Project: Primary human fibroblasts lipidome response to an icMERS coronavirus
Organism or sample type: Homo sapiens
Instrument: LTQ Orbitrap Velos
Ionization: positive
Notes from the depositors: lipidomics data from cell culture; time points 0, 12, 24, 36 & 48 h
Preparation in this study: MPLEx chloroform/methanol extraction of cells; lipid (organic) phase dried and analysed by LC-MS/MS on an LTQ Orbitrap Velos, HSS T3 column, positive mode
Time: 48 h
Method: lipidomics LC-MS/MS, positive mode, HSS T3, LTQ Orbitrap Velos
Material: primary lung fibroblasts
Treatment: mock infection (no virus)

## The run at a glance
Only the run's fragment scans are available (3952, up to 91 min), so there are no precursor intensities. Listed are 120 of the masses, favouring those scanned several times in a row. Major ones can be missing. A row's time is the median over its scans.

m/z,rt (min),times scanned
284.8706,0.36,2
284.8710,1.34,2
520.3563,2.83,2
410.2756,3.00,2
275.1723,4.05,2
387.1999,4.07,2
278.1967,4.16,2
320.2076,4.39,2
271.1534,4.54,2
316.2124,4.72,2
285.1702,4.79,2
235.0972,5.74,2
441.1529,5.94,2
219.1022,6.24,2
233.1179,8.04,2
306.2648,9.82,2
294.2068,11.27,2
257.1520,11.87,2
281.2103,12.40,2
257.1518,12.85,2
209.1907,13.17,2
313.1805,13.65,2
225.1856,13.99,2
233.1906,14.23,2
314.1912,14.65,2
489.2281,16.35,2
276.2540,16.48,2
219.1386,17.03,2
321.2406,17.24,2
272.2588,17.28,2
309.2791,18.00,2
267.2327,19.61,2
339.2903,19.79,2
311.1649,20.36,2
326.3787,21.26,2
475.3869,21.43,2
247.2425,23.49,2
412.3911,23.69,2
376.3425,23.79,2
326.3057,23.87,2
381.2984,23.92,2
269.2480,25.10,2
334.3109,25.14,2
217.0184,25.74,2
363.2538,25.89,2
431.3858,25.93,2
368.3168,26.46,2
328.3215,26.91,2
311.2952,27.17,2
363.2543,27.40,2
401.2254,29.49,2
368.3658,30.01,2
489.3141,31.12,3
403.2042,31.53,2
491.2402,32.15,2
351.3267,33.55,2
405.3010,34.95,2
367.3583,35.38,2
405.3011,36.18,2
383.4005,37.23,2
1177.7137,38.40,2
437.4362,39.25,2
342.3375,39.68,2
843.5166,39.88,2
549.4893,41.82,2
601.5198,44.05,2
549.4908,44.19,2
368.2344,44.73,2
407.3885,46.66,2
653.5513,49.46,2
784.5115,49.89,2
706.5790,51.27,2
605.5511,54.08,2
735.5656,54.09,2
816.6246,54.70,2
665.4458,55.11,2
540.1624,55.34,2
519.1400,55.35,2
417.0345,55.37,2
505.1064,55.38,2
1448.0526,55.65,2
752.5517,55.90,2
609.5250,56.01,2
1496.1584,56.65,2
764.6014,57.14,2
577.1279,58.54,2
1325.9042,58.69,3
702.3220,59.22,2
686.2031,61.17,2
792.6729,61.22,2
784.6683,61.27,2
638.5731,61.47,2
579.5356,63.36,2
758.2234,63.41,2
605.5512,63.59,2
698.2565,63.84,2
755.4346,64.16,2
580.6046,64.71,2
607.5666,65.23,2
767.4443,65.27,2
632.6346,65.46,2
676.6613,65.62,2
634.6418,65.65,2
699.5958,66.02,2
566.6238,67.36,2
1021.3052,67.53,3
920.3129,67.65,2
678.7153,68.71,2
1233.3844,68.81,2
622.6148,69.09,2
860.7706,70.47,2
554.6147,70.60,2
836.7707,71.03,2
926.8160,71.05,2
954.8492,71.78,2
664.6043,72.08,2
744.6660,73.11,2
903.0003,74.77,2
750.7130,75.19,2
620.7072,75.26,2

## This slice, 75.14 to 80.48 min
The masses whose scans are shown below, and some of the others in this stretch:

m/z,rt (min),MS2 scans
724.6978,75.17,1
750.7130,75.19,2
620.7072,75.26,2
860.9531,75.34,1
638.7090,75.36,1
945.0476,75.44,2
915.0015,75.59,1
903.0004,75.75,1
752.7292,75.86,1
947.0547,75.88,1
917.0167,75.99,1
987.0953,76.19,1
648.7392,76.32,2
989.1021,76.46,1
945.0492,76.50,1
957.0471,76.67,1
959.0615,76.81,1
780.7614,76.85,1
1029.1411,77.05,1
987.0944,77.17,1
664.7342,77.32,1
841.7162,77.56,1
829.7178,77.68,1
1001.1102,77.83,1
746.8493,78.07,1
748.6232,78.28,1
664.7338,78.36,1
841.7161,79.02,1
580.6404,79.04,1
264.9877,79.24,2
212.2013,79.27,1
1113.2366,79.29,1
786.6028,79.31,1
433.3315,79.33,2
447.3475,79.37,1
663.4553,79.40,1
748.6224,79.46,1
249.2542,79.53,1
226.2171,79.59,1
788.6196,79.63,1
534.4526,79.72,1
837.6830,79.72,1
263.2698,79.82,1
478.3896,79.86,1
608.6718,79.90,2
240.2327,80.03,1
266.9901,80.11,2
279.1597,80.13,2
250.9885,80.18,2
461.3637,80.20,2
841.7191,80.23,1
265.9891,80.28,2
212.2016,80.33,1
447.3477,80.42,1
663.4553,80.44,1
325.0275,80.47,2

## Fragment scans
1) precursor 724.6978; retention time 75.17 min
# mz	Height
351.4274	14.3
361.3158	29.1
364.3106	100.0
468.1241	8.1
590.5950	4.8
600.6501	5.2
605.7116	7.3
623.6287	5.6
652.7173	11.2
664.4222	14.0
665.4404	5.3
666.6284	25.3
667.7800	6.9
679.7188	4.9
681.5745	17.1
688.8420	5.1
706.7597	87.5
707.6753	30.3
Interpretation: The ion is C49H90NO2+. This scan alone may not settle the call.

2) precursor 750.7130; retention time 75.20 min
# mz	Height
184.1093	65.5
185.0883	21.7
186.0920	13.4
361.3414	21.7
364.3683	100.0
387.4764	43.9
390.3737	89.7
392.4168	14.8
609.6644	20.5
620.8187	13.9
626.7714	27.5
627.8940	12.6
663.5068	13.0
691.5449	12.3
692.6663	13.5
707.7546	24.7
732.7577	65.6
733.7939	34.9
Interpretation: Best ion formula, uncertain: C51H92NO2+. This scan alone may not settle the call. Some main peaks are unassigned, so the spectrum may be mixed.

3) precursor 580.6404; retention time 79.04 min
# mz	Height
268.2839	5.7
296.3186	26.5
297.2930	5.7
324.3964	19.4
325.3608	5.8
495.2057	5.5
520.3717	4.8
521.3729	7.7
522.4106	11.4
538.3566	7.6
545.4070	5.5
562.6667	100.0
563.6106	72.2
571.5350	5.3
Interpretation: Best ion formula, uncertain: C39H82NO+.

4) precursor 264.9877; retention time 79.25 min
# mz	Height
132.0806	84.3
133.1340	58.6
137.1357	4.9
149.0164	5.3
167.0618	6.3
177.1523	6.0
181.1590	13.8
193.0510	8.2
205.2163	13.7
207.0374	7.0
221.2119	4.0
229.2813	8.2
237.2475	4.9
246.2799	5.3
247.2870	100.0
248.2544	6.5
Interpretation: Not annotated.

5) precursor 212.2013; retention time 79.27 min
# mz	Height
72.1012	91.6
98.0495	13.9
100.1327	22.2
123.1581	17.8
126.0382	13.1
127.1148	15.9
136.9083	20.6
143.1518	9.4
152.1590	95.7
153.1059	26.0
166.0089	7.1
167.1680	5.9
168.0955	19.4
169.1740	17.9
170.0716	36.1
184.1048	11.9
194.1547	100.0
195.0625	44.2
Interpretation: Best ion formula, uncertain: C13H26NO+. Some main peaks are unassigned, so the spectrum may be mixed.

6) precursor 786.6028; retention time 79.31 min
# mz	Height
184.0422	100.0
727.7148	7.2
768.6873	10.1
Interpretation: Best ion formula, uncertain: C44H85NO8P+.

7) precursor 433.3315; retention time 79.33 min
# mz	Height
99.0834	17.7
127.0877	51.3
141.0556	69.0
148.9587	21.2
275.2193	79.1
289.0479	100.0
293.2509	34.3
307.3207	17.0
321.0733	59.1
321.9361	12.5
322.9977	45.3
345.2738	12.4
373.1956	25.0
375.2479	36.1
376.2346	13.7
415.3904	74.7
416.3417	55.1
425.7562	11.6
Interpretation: Best ion formula, uncertain: C27H45O4+. This scan alone may not settle the call. Some main peaks are unassigned, so the spectrum may be mixed.

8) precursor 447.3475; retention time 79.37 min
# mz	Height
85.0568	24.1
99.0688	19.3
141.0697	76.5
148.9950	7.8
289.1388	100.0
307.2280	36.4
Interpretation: Best ion formula, uncertain: C28H47O4+. Some main peaks are unassigned, so the spectrum may be mixed.

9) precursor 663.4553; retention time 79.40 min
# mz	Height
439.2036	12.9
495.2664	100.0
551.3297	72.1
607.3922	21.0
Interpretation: [M+H]+ of C42H63O4P, probably Tris(2,4-di-tert-butylphenyl)phosphate, CC(C)(C)c1ccc(OP(=O)(Oc2ccc(C(C)(C)C)cc2C(C)(C)C)Oc2ccc(C(C)(C)C)cc2C(C)(C)C)c(C(C)(C)C)c1. Class: Organic phosphoric acids and derivatives.
Peaks: m/z 439.2036 C26H32O4P+; m/z 495.2664 C30H40O4P+; m/z 551.3297 C34H48O4P+; m/z 607.3922 C38H56O4P+ loss of C4H8
Possible structures for C42H63O4P [M+H]+ (probability): Tris(2,4-di-tert-butylphenyl)phosphate, CC(C)(C)c1ccc(OP(=O)(Oc2ccc(C(C)(C)C)cc2C(C)(C)C)Oc2ccc(C(C)(C)C)cc2C(C)(C)C)c(C(C)(C)C)c1 0.80; tris(3,5-ditert-butylphenyl) phosphate, CC(C)(C)c1cc(OP(=O)(Oc2cc(C(C)(C)C)cc(C(C)(C)C)c2)Oc2cc(C(C)(C)C)cc(C(C)(C)C)c2)cc(C(C)(C)C)c1 0.04; other 0.16

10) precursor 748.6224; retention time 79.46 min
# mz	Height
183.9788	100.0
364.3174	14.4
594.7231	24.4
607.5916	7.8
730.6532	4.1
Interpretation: Best ion formula, uncertain: C42H87NO7P+.

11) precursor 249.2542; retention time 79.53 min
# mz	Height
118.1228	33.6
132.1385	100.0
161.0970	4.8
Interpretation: Fragments with one fitting formula: 132.1385 C7H18NO+, 118.1228 C6H16NO+.

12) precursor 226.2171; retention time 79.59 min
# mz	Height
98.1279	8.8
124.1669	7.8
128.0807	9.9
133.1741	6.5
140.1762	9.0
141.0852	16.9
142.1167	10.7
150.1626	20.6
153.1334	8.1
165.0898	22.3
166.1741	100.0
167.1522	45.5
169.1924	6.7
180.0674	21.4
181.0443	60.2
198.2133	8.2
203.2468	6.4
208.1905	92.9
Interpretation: Best ion formula, uncertain: C14H28NO+. This scan alone may not settle the call. Some main peaks are unassigned, so the spectrum may be mixed.

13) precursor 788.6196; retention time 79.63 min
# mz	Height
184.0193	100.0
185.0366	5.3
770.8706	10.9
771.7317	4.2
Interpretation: Best ion formula, uncertain: C44H87NO8P+. This scan alone may not settle the call. Some main peaks are unassigned, so the spectrum may be mixed.

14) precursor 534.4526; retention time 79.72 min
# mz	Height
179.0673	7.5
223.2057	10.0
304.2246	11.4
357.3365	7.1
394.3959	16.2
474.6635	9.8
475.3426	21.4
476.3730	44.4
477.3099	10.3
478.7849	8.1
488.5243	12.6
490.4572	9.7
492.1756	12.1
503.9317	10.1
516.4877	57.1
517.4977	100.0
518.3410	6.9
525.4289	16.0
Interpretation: Best ion formula, uncertain: C33H60NO4+.

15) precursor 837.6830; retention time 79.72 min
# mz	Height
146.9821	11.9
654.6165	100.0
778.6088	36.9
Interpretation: Likely the lipid SM 42:1;O2 (C47H95N2O6P, [M+Na]+).
Peaks: m/z 146.9821 C2H5NaO4P+; m/z 778.6088 C44H86NNaO6P+ loss of C3H9N

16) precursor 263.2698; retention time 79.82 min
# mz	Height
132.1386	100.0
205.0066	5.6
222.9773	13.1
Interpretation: Best ion formula, uncertain: C14H35N2O2+.
Peaks: m/z 132.1386 C7H18NO+

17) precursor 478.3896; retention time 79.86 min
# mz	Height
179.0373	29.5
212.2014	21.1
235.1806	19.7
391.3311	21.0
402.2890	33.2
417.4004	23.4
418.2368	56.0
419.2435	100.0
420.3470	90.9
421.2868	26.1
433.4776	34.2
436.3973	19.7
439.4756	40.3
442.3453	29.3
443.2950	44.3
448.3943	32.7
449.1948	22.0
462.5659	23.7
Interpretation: Best ion formula, uncertain: C29H52NO4+. This scan alone may not settle the call. Some main peaks are unassigned, so the spectrum may be mixed.

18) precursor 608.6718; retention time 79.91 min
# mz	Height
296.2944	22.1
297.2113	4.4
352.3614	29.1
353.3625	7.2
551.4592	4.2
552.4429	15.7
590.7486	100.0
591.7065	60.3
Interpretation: Best ion formula, uncertain: C41H86NO+.

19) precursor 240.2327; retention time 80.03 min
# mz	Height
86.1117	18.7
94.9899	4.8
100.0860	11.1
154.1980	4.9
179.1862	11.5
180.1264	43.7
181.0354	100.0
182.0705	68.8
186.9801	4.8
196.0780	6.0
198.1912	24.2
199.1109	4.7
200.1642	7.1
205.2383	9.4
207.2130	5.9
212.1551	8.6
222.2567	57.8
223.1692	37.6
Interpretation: Best ion formula, uncertain: C15H30NO+. Some main peaks are unassigned, so the spectrum may be mixed.

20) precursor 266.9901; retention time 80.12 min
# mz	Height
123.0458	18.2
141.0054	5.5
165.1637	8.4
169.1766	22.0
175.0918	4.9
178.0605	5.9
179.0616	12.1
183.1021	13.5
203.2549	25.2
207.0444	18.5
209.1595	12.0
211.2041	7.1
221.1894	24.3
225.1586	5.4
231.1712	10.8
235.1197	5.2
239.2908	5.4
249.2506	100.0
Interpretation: Likely inorganic or metal-containing ion. This scan alone may not settle the call.

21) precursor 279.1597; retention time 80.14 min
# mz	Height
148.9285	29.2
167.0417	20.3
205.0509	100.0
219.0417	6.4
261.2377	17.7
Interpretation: The ion is C16H23O4+. This scan alone may not settle the call. Some main peaks are unassigned, so the spectrum may be mixed.

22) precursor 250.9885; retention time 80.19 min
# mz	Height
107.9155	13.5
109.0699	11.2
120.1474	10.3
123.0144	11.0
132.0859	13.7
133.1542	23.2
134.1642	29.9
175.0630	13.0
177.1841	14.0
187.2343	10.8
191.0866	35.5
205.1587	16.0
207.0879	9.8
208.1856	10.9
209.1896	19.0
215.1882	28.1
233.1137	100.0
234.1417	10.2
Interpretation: Likely inorganic or metal-containing ion. This scan alone may not settle the call.

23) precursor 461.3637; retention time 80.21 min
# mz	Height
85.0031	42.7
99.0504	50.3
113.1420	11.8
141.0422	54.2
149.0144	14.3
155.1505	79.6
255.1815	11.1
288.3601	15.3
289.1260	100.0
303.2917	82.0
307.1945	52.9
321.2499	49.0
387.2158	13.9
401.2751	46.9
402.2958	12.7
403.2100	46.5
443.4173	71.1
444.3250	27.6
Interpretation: The ion is C29H49O4+. This scan alone may not settle the call. Some main peaks are unassigned, so the spectrum may be mixed.

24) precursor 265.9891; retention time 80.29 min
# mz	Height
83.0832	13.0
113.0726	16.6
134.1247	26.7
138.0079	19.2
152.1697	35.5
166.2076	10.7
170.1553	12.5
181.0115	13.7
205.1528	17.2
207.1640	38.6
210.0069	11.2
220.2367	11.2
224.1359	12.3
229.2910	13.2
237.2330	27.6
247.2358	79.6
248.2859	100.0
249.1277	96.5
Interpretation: Likely inorganic or metal-containing ion. This scan alone may not settle the call.

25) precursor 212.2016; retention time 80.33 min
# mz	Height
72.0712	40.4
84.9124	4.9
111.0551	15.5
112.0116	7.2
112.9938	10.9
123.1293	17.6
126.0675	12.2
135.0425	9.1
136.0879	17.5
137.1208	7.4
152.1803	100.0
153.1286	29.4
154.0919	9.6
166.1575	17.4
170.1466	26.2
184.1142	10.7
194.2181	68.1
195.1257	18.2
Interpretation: Best ion formula, uncertain: C13H26NO+. This scan alone may not settle the call. Some main peaks are unassigned, so the spectrum may be mixed.

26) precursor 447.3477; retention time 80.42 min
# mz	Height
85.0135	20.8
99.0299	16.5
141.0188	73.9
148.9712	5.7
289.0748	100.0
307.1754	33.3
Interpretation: Best ion formula, uncertain: C28H47O4+. Some main peaks are unassigned, so the spectrum may be mixed.

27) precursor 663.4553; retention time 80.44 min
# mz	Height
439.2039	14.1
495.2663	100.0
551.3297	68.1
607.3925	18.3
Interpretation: [M+H]+ of C42H63O4P, probably Tris(2,4-di-tert-butylphenyl)phosphate, CC(C)(C)c1ccc(OP(=O)(Oc2ccc(C(C)(C)C)cc2C(C)(C)C)Oc2ccc(C(C)(C)C)cc2C(C)(C)C)c(C(C)(C)C)c1.
Peaks: m/z 439.2039 C26H32O4P+; m/z 495.2663 C30H40O4P+; m/z 551.3297 C34H48O4P+; m/z 607.3925 C38H56O4P+ loss of C4H8
Possible structures for C42H63O4P [M+H]+ (probability): Tris(2,4-di-tert-butylphenyl)phosphate, CC(C)(C)c1ccc(OP(=O)(Oc2ccc(C(C)(C)C)cc2C(C)(C)C)Oc2ccc(C(C)(C)C)cc2C(C)(C)C)c(C(C)(C)C)c1 0.80; tris(3,5-ditert-butylphenyl) phosphate, CC(C)(C)c1cc(OP(=O)(Oc2cc(C(C)(C)C)cc(C(C)(C)C)c2)Oc2cc(C(C)(C)C)cc(C(C)(C)C)c2)cc(C(C)(C)C)c1 0.04; other 0.16

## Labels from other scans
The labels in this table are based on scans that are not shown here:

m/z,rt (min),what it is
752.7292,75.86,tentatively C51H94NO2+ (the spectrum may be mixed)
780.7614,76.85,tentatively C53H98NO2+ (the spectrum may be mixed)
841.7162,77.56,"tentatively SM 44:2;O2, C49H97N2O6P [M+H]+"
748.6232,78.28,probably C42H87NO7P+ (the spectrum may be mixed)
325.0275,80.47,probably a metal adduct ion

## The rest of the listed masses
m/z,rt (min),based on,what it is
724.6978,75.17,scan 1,probably C49H90NO2+
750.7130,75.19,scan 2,tentatively C51H92NO2+ (the spectrum may be mixed)
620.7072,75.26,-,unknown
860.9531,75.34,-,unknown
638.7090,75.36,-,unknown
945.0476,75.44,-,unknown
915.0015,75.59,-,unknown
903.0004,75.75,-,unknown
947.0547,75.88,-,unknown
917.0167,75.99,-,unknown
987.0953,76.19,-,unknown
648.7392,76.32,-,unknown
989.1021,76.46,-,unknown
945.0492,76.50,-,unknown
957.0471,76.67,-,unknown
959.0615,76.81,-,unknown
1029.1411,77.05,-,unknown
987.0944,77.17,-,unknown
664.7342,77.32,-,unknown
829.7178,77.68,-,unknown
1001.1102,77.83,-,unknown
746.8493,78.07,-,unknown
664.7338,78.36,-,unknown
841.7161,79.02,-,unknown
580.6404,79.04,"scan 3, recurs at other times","tentatively C39H82NO+ (perhaps background, or a peak's tail)"
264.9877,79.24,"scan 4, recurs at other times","unknown (perhaps background, or a peak's tail)"
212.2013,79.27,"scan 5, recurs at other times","tentatively C13H26NO+ (the spectrum may be mixed) (perhaps background, or a peak's tail)"
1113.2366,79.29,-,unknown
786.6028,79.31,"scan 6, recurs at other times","tentatively C44H85NO8P+ (perhaps background, or a peak's tail)"
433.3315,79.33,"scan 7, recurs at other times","tentatively C27H45O4+ (the spectrum may be mixed) (perhaps background, or a peak's tail)"
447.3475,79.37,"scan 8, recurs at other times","tentatively C28H47O4+ (the spectrum may be mixed) (perhaps background, or a peak's tail)"
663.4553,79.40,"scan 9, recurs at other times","likely Tris(2,4-di-tert-butylphenyl)phosphate, C42H63O4P [M+H]+, usually a lab contaminant (perhaps background, or a peak's tail)"
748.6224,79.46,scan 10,tentatively C42H87NO7P+
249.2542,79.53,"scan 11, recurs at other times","unknown (perhaps background, or a peak's tail)"
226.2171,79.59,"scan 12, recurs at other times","tentatively C14H28NO+ (the spectrum may be mixed) (perhaps background, or a peak's tail)"
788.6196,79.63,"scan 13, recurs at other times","tentatively C44H87NO8P+ (the spectrum may be mixed) (perhaps background, or a peak's tail)"
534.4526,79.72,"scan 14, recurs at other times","tentatively C33H60NO4+ (perhaps background, or a peak's tail)"
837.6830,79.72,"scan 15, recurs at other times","likely SM 42:1;O2, C47H95N2O6P [M+Na]+ (perhaps background, or a peak's tail)"
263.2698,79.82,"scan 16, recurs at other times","tentatively C14H35N2O2+ (perhaps background, or a peak's tail)"
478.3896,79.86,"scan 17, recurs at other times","tentatively C29H52NO4+ (the spectrum may be mixed) (perhaps background, or a peak's tail)"
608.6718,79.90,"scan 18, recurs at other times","tentatively C41H86NO+ (perhaps background, or a peak's tail)"
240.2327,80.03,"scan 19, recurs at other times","tentatively C15H30NO+ (the spectrum may be mixed) (perhaps background, or a peak's tail)"
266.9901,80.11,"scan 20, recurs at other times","probably an inorganic or metal-containing ion (perhaps background, or a peak's tail)"
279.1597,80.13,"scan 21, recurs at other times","probably C16H23O4+ (the spectrum may be mixed) (perhaps background, or a peak's tail)"
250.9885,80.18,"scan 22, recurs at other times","probably an inorganic or metal-containing ion (perhaps background, or a peak's tail)"
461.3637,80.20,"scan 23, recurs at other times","probably C29H49O4+ (the spectrum may be mixed) (perhaps background, or a peak's tail)"
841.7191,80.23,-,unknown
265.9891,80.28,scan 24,probably an inorganic or metal-containing ion
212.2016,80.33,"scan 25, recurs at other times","tentatively C13H26NO+ (the spectrum may be mixed) (perhaps background, or a peak's tail)"
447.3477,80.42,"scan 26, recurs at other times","tentatively C28H47O4+ (the spectrum may be mixed) (perhaps background, or a peak's tail)"
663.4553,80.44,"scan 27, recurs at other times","likely Tris(2,4-di-tert-butylphenyl)phosphate, C42H63O4P [M+H]+, usually a lab contaminant (perhaps background, or a peak's tail)"